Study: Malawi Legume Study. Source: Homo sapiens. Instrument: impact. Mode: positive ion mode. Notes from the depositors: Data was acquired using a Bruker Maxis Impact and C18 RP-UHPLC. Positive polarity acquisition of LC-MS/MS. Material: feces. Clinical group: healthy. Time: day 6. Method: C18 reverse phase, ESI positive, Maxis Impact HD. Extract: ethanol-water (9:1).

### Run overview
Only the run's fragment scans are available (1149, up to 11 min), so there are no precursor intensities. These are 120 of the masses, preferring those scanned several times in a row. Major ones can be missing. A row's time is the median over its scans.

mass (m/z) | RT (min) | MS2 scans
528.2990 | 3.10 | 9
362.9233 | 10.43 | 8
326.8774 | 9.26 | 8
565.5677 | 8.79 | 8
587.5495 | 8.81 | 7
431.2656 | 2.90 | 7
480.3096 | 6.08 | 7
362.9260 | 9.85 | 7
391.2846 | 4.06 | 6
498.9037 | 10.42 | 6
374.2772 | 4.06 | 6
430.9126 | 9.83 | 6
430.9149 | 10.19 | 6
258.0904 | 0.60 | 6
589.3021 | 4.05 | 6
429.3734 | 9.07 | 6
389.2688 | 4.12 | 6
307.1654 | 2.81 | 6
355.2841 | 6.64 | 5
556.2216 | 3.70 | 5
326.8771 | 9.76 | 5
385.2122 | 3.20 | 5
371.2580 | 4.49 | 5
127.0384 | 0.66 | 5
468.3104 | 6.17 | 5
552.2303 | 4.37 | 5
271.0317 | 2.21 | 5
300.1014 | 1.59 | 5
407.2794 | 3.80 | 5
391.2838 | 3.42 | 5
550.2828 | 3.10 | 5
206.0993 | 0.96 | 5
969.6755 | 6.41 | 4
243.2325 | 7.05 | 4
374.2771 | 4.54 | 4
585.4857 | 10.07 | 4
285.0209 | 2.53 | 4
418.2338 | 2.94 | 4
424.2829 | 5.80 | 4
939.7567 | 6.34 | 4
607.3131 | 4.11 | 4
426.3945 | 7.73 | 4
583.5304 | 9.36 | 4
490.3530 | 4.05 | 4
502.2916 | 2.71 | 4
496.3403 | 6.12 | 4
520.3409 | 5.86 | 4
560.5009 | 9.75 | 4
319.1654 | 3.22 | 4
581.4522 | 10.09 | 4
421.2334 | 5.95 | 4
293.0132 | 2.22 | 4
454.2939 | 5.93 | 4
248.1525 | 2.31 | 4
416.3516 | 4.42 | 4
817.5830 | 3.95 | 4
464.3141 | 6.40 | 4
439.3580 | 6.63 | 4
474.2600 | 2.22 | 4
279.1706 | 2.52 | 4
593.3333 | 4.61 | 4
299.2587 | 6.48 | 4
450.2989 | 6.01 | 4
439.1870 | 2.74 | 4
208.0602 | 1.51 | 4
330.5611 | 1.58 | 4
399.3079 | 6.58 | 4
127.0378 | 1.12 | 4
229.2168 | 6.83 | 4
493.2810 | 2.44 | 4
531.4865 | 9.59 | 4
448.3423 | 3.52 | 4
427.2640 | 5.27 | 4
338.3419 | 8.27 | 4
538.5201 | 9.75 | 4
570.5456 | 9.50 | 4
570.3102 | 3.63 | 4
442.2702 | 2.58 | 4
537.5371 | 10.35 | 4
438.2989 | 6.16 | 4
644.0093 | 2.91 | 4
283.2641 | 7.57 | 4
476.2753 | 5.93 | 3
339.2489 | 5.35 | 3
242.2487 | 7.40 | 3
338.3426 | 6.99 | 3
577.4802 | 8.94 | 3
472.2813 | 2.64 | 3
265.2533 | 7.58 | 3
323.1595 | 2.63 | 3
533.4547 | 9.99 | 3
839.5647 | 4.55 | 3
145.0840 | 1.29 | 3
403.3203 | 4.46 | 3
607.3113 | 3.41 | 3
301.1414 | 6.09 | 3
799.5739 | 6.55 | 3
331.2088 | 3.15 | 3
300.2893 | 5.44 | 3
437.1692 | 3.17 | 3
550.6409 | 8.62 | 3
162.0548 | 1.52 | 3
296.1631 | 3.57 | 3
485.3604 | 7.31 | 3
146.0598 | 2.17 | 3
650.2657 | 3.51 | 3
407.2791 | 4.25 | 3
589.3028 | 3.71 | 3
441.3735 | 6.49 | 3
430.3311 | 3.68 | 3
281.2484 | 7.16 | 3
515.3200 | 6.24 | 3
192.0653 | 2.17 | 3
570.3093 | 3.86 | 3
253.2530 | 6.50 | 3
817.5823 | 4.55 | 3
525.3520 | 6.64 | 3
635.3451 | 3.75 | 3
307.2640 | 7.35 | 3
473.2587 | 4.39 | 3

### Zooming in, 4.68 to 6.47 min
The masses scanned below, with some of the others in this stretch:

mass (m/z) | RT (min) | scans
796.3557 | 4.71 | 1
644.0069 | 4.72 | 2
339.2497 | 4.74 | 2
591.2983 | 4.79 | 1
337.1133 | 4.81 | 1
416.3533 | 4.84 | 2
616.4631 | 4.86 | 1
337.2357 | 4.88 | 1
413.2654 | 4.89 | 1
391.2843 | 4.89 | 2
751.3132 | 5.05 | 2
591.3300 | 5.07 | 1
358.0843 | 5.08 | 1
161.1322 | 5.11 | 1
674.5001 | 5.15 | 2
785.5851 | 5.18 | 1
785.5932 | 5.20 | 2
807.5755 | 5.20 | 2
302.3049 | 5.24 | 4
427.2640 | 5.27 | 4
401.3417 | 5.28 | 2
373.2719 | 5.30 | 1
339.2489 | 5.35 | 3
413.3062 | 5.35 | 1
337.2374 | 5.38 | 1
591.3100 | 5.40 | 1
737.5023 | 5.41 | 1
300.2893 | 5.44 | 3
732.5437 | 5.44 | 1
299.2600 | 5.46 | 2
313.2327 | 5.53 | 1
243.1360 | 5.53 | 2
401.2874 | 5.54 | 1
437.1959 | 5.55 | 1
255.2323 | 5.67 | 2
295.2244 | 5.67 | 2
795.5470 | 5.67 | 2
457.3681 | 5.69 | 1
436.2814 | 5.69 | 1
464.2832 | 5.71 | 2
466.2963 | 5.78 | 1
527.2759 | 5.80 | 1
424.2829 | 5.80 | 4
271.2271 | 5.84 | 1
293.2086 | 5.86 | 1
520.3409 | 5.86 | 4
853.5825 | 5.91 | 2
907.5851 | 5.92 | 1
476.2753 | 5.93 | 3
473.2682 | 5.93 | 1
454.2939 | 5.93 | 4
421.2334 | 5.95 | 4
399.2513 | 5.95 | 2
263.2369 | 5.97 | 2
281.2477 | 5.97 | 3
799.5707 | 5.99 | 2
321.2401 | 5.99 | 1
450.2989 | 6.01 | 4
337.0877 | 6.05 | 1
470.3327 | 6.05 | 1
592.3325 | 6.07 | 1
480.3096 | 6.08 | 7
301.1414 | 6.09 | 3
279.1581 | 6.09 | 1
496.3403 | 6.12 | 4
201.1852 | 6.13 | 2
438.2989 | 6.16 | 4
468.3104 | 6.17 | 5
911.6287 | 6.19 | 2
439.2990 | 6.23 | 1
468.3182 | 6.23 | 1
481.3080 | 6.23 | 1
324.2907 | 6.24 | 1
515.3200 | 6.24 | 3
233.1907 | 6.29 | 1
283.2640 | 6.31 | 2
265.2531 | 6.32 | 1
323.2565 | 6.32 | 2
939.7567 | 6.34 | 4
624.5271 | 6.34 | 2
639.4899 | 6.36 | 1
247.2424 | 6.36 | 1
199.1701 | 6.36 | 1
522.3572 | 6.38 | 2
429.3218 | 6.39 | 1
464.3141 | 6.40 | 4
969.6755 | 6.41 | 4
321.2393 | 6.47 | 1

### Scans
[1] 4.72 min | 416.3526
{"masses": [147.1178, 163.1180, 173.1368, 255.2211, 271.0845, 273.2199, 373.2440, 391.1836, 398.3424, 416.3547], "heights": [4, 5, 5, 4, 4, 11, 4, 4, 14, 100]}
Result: [M+H]+ of C27H45NO2; best candidate, uncertain: Tomatidine, CC1CCC2(NC1)OC1CC3C4CCC5CC(O)CCC5(C)C4CCC3(C)C1C2C.

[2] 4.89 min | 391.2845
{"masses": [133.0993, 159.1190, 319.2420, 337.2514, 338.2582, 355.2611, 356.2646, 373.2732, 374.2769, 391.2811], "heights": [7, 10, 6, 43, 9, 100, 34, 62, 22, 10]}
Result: Likely cholic acid, CC(CCC(=O)O)C1CCC2C3C(O)CC4CC(O)CCC4(C)C3CC(O)C12C or a close isomer (C24H40O5, [M+H-H2O]+). Likely class: Steroids and steroid derivatives.
Structure candidates, most likely first:
cholic acid, CC(CCC(=O)O)C1CCC2C3C(O)CC4CC(O)CCC4(C)C3CC(O)C12C as [M+H-H2O]+: 0.35
CC(CCC(=O)O)C1CCC2C3CCC4CC(O)CCC4(C)C34OC4CC12C as [M+H]+: 0.04
3beta-Hydroxy-11-oxo-5beta-cholan-24-oic Acid, CC(CCC(=O)O)C1CCC2C3CCC4CC(O)CCC4(C)C3C(=O)CC12C as [M+H]+: 0.04
CC(CCC(=O)O)C1CCC2C3C(O)CC4CC(O)CCC4(C)C3C(O)CC12C as [M+H-H2O]+: 0.04
3alpha,12alpha,15alpha-Trihydroxy-5beta-cholan-24-oic Acid, CC(CCC(=O)O)C1CC(O)C2C3CCC4CC(O)CCC4(C)C3CC(O)C12C as [M+H-H2O]+: 0.04
not listed: 0.49
Annotated peaks:
319.2420 C24H31+
337.2514 C24H33O+ loss of 3 H2O
355.2611 C24H35O2+ loss of 2 H2O
373.2732 C24H37O3+ loss of H2O
391.2811 C24H39O4+ precursor

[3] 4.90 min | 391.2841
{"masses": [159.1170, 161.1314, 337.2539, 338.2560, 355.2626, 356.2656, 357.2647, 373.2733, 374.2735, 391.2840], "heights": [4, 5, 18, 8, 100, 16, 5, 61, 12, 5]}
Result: C24H38O4, [M+H]+: 3a,7k-chenodeoxy-cholic-acid or an isomer (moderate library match). CC(CCC(=O)O)C1CCC2C3C(=O)CC4CC(O)CCC4(C)C3CCC12C.
Annotated peaks:
159.1170 C12H15+
337.2539 C24H33O+ loss of 3 H2O
355.2626 C24H35O2+ loss of 2 H2O
373.2733 C24H37O3+ loss of H2O
391.2840 C24H39O4+ precursor

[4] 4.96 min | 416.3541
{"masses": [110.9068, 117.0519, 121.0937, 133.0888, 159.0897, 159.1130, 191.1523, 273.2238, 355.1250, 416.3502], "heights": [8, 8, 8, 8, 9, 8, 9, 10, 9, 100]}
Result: Tentative composition C27H46NO2+.

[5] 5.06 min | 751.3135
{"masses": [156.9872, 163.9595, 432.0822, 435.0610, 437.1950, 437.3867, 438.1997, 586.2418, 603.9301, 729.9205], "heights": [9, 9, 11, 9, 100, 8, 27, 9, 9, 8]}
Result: Candidate ion formulas, none certain: C40H51N2O8S2+, score 0.09. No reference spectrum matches.

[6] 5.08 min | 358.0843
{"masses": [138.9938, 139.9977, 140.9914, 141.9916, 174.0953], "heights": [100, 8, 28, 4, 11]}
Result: Composition C19H17ClNO4+; not identified further. A better scan would help confirm this.
Annotated peaks:
138.9938 C7H4ClO+

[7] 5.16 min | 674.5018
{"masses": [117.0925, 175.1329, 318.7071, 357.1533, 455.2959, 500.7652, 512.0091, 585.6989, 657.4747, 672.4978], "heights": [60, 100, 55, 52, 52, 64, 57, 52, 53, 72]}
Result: Tentative composition C33H72NO12+. A better scan would help confirm this. Some main peaks are unassigned, so the spectrum may be mixed.

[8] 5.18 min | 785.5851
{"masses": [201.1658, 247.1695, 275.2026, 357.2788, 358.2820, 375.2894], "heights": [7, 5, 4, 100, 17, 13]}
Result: Composition C48H81O8+; not identified further. Likely class: Steroids and steroid derivatives.
Annotated peaks:
247.1695 C16H23O2+
275.2026 C18H27O2+
357.2788 C24H37O2+
375.2894 C24H39O3+

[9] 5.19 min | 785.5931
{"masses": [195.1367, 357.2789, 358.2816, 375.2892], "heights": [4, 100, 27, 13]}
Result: Composition C48H81O8+; not identified further. Likely class: Steroids and steroid derivatives.
Annotated peaks:
195.1367 C12H19O2+
357.2789 C24H37O2+
375.2892 C24H39O3+

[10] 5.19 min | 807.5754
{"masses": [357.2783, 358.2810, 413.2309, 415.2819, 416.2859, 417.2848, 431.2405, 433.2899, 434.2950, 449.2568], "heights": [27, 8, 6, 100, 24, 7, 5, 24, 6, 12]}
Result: Composition C48H80NaO8+; not identified further. Likely class: Steroids and steroid derivatives.
Annotated peaks:
449.2568 C25H37O7+

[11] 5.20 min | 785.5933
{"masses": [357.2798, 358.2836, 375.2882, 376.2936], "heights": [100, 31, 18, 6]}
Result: Composition C48H81O8+; not identified further. Likely class: Steroids and steroid derivatives. A better scan would help confirm this.
Annotated peaks:
357.2798 C24H37O2+
375.2882 C24H39O3+

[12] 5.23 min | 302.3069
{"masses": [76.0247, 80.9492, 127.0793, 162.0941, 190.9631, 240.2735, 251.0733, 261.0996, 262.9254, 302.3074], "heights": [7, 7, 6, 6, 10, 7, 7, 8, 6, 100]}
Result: Tentative composition C18H40NO2+. A better scan would help confirm this.

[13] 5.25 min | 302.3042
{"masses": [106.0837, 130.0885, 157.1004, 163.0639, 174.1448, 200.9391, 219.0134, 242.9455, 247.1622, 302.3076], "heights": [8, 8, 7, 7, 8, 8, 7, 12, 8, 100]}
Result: Composition C18H40NO2+; not identified further. A better scan would help confirm this.

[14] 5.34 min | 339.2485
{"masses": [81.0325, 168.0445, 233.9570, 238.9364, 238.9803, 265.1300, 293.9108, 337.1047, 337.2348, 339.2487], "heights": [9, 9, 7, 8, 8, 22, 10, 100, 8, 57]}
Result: Tentative composition C18H36NaO4+. A better scan would help confirm this. Some main peaks are unassigned, so the spectrum may be mixed.

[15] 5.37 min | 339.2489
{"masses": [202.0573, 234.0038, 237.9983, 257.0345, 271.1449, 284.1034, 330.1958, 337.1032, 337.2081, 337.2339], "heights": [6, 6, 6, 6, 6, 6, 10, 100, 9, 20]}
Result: Tentative composition C18H36NaO4+. A better scan would help confirm this. Some main peaks are unassigned, so the spectrum may be mixed.

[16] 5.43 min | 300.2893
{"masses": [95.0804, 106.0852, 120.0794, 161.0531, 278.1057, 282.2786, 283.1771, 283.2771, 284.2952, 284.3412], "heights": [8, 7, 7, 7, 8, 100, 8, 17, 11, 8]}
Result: Ion C18H38NO2+, likely [M+H]+ of C18H37NO2; structure open.
Annotated peaks:
106.0852 C4H12NO2+
282.2786 C18H36NO+ loss of H2O

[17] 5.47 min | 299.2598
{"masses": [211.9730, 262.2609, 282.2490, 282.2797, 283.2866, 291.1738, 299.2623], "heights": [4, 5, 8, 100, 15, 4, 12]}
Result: Tentative composition C18H35O3+. A better scan would help confirm this. Some main peaks are unassigned, so the spectrum may be mixed.

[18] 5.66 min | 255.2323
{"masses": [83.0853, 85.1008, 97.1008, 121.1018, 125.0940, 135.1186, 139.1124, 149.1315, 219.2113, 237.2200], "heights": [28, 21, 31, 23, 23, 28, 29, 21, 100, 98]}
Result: Composition C16H31O2+; not identified further.
Annotated peaks:
83.0853 C6H11+
85.1008 C6H13+
97.1008 C7H13+
121.1018 C9H13+
139.1124 C9H15O+
219.2113 C16H27+ loss of 2 H2O
237.2200 C16H29O+ loss of H2O

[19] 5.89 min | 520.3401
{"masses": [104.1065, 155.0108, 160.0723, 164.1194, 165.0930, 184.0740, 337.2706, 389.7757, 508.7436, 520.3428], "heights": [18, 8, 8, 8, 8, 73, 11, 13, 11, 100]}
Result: Fragments are those of a lysophosphatidylcholine. Mass fits LPC 18:2, C26H50NO7P, as [M+H]+.
Annotated peaks:
104.1065 C5H14NO+
155.0108 C3H8O5P+
184.0740 C5H15NO4P+
520.3428 C26H51NO7P+ precursor

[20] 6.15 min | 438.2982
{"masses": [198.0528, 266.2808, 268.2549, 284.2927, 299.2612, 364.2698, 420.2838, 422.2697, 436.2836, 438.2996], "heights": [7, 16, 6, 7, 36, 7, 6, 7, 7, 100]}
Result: Tentative composition C21H45NO6P+.

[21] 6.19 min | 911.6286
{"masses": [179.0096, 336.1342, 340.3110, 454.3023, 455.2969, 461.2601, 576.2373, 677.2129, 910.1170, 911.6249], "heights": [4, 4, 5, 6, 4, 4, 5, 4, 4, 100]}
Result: Composition C45H92NaO16+; not identified further. Another ion of the same compound would help confirm this.

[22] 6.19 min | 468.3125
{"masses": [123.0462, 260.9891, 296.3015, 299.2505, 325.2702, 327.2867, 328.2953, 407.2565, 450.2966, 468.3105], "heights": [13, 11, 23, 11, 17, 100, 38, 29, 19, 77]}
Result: Tentative composition C22H47NO7P+. A better scan would help confirm this.

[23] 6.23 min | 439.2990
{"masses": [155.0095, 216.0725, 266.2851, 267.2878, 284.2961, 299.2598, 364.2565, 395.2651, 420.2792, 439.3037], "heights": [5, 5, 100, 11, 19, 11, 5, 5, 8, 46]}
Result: Tentative composition C21H45NO6P+. What was isolated is the M+1 isotope of that ion.

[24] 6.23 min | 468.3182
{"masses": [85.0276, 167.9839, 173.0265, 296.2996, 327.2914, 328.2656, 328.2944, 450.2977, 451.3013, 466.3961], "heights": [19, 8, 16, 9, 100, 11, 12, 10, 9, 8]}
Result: Formula: undetermined. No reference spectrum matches.

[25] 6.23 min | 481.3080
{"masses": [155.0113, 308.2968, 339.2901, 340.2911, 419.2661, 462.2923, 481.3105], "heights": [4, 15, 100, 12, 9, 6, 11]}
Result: Tentative composition C23H47NO7P+. What was isolated is the M+1 isotope of that ion.

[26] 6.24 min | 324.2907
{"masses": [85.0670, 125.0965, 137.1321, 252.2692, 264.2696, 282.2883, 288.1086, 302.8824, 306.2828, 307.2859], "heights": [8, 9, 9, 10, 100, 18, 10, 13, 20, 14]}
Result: Composition C20H38NO2+; not identified further.
Annotated peaks:
125.0965 C8H13O+
137.1321 C10H17+
252.2692 C17H34N+ loss of C3H4O2
264.2696 C18H34N+ loss of C2H4O2

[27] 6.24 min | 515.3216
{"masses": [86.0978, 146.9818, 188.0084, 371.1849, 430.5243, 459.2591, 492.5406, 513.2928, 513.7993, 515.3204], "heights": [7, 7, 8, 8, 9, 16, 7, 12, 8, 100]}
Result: Neutral losses: C4H8 to 459.2591. Formula: undetermined. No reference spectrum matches.

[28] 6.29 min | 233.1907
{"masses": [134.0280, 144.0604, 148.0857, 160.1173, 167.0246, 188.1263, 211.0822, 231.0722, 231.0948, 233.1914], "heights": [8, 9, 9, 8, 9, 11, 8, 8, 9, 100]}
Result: Tentative composition C16H25O+. A better scan would help confirm this.

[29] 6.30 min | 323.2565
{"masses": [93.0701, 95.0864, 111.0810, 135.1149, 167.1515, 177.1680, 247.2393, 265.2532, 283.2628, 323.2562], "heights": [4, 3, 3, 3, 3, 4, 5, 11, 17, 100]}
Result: Tentative composition C20H35O3+. A better scan would help confirm this.
Structure candidates for C20H34O3 [M+H]+, most likely first:
oxiren-2-yl (Z)-octadec-9-enoate, CCCCCCCCC=CCCCCCCCC(=O)OC1=CO1: 0.17
3-[(E)-hexadec-1-enyl]oxolane-2,5-dione, CCCCCCCCCCCCCCC=CC1CC(=O)OC1=O: 0.08
not listed: 0.75
Annotated peaks:
93.0701 C7H9+
95.0864 C7H11+
111.0810 C7H11O+
265.2532 C18H33O+ loss of C2H2O2
323.2562 C20H35O3+ precursor

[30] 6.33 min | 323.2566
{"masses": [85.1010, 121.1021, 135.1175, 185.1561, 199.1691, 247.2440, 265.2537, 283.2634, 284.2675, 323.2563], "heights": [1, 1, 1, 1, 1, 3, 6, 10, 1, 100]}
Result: Tentative composition C18H36NaO3+.
Annotated peaks:
85.1010 C6H13+
121.1021 C9H13+
135.1175 C10H15+
199.1691 C12H23O2+
247.2440 C18H31+
265.2537 C18H33O+
283.2634 C18H35O2+ loss of HNaO
323.2563 C18H36NaO3+ precursor

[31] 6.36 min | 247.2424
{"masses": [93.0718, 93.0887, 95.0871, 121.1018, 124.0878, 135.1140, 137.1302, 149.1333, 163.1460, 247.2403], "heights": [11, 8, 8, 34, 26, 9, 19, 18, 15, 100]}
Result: Composition C18H31+; not identified further.

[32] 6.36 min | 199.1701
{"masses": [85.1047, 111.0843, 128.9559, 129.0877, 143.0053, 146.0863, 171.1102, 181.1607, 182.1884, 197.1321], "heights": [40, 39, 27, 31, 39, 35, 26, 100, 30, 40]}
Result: Ion C12H23O2+, likely [M+H]+ of C12H22O2; structure open. Some main peaks are unassigned, so the spectrum may be mixed.

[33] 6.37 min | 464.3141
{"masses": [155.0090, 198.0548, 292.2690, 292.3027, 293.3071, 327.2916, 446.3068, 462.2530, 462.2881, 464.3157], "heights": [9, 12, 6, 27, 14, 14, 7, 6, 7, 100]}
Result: Composition C23H47NO6P+; not identified further. A better scan would help confirm this.

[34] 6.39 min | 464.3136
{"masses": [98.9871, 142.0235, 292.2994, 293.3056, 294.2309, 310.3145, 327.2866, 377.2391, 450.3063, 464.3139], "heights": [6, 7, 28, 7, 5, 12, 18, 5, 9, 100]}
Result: Tentatively the lipid LPE O-18:2 (C23H46NO6P, [M+H]+).

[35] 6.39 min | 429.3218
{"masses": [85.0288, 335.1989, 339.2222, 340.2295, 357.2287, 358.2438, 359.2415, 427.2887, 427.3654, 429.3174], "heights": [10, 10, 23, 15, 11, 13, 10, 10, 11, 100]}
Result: Fragments with one fitting formula: 85.0288 C4H5O2+. Formula: undetermined. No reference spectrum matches.

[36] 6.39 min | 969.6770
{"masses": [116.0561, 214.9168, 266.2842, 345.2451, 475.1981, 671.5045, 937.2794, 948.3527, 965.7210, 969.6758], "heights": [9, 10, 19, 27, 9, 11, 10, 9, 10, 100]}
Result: Tentative composition C48H98NaO17+. Another ion of the same compound would help confirm this.

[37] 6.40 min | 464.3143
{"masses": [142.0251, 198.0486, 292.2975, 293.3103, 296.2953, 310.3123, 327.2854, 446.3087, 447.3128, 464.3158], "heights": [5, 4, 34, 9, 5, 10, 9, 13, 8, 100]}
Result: Composition C23H47NO6P+; not identified further. A better scan would help confirm this.

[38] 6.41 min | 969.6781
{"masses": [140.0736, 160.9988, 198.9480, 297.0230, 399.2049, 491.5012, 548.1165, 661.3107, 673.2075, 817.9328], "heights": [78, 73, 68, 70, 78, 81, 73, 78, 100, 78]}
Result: Tentative composition C48H98NaO17+. Another ion of the same compound would help confirm this.

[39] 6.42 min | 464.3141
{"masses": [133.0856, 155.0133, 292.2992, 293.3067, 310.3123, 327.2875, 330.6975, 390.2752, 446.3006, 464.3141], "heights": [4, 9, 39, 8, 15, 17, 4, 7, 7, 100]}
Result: Ion C23H47NO6P+, likely [M+H]+ of C23H46NO6P; structure open.
Annotated peaks:
292.2992 C20H38N+
310.3123 C20H40NO+
327.2875 C20H39O3+
390.2752 C20H41NO4P+ loss of C3H6O2
446.3006 C23H45NO5P+ loss of H2O
464.3141 C23H47NO6P+ precursor

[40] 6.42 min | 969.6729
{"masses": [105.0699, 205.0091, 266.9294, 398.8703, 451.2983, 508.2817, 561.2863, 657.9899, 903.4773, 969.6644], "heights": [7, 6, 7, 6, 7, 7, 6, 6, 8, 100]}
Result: Composition C48H98NaO17+; not identified further. Another ion of the same compound would help confirm this.

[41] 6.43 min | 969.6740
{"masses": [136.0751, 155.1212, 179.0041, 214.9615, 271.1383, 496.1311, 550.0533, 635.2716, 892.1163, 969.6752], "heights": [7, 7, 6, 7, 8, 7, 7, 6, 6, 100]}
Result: Tentative composition C48H98NaO17+. Another ion of the same compound would help confirm this.

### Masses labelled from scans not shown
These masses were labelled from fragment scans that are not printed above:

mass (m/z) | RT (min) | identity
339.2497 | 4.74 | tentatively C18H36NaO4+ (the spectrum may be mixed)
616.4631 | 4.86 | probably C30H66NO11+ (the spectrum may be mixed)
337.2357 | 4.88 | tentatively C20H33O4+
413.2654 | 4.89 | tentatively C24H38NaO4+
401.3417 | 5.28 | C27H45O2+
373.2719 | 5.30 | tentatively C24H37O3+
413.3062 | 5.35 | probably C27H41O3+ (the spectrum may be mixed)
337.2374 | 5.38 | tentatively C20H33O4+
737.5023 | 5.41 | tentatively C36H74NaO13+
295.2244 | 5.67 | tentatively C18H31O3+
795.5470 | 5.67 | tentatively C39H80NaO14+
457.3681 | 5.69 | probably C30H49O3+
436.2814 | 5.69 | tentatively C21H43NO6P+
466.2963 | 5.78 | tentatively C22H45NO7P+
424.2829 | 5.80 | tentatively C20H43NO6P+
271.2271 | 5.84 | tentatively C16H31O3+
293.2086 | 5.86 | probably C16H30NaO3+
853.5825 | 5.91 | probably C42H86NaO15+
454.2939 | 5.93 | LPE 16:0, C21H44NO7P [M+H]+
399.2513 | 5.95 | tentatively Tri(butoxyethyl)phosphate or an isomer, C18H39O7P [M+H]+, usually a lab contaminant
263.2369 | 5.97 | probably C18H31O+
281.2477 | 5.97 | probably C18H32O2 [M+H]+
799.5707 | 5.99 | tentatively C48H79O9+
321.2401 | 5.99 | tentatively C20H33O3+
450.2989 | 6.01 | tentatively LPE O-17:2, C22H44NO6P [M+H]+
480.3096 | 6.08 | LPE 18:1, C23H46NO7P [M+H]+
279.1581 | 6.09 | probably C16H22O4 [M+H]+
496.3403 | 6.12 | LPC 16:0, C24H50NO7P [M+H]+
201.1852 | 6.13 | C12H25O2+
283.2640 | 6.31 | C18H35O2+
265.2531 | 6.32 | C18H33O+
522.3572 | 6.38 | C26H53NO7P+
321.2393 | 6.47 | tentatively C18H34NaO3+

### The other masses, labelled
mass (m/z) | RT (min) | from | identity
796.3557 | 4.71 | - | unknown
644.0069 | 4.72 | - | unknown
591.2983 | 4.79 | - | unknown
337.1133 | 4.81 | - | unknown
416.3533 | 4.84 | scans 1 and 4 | tentatively Tomatidine, C27H45NO2 [M+H]+
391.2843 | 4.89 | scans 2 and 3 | likely cholic acid or an isomer, C24H40O5 [M+H-H2O]+
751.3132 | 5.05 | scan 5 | unknown
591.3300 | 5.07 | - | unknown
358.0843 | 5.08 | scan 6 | probably C19H17ClNO4+
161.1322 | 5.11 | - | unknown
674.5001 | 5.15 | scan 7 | tentatively C33H72NO12+ (the spectrum may be mixed)
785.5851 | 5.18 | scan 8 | C48H81O8+
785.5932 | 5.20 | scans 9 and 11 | C48H81O8+
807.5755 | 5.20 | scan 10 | C48H80NaO8+
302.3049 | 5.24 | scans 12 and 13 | tentatively C18H40NO2+
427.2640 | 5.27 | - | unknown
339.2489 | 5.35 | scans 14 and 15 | tentatively C18H36NaO4+ (the spectrum may be mixed)
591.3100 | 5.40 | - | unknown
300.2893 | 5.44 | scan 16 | probably C18H37NO2 [M+H]+
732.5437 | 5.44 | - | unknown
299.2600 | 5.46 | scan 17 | tentatively C18H35O3+ (the spectrum may be mixed)
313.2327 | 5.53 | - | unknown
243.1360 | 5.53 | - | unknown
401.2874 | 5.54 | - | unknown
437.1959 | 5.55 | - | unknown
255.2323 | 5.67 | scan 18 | C16H31O2+
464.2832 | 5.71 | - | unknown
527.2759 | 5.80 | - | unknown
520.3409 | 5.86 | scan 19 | LPC 18:2, C26H50NO7P [M+H]+
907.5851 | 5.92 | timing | probably [2M+H]+ of the molecule that gives 454.2939 (LPE 16:0)
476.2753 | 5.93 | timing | probably [M+Na]+ of the molecule that gives 454.2939 (LPE 16:0)
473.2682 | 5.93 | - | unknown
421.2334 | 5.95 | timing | probably [M+Na]+ of the molecule that gives 399.2513 (tentatively Tri(butoxyethyl)phosphate or an isomer), usually a lab contaminant
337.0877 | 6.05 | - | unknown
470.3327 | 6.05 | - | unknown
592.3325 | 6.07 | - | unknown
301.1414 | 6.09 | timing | probably [M+Na]+ of the molecule that gives 279.1581 (C16H22O4)
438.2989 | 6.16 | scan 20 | tentatively C21H45NO6P+
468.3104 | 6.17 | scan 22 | tentatively C22H47NO7P+
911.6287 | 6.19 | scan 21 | probably C45H92NaO16+
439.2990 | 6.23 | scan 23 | perhaps an isotope peak of C21H45NO6P+
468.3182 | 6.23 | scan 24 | unknown
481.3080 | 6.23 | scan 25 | perhaps an isotope peak of C23H47NO7P+
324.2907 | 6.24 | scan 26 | C20H38NO2+
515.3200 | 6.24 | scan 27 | unknown
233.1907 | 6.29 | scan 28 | tentatively C16H25O+
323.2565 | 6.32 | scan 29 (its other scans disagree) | tentatively C20H35O3+
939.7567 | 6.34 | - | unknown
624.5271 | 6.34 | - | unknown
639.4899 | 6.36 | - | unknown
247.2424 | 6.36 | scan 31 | probably C18H31+
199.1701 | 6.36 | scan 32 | probably C12H22O2 [M+H]+ (the spectrum may be mixed)
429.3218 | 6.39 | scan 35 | unknown
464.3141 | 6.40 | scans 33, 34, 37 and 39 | tentatively LPE O-18:2, C23H46NO6P [M+H]+
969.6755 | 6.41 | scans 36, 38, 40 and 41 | tentatively C48H98NaO17+

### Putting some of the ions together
- At 5.93 min, 3 masses probably come from one molecule, LPE 16:0 (C21H44NO7P): 454.2939 [M+H]+, 476.2753 [M+Na]+ and 907.5851 [2M+H]+.
- At 5.95 min, 2 masses probably come from one molecule, tentatively Tri(butoxyethyl)phosphate or an isomer (C18H39O7P), usually a lab contaminant: 399.2513 [M+H]+ and 421.2334 [M+Na]+.
- At 6.09 min, 2 masses probably come from one molecule, C16H22O4: 279.1581 [M+H]+ and 301.1414 [M+Na]+.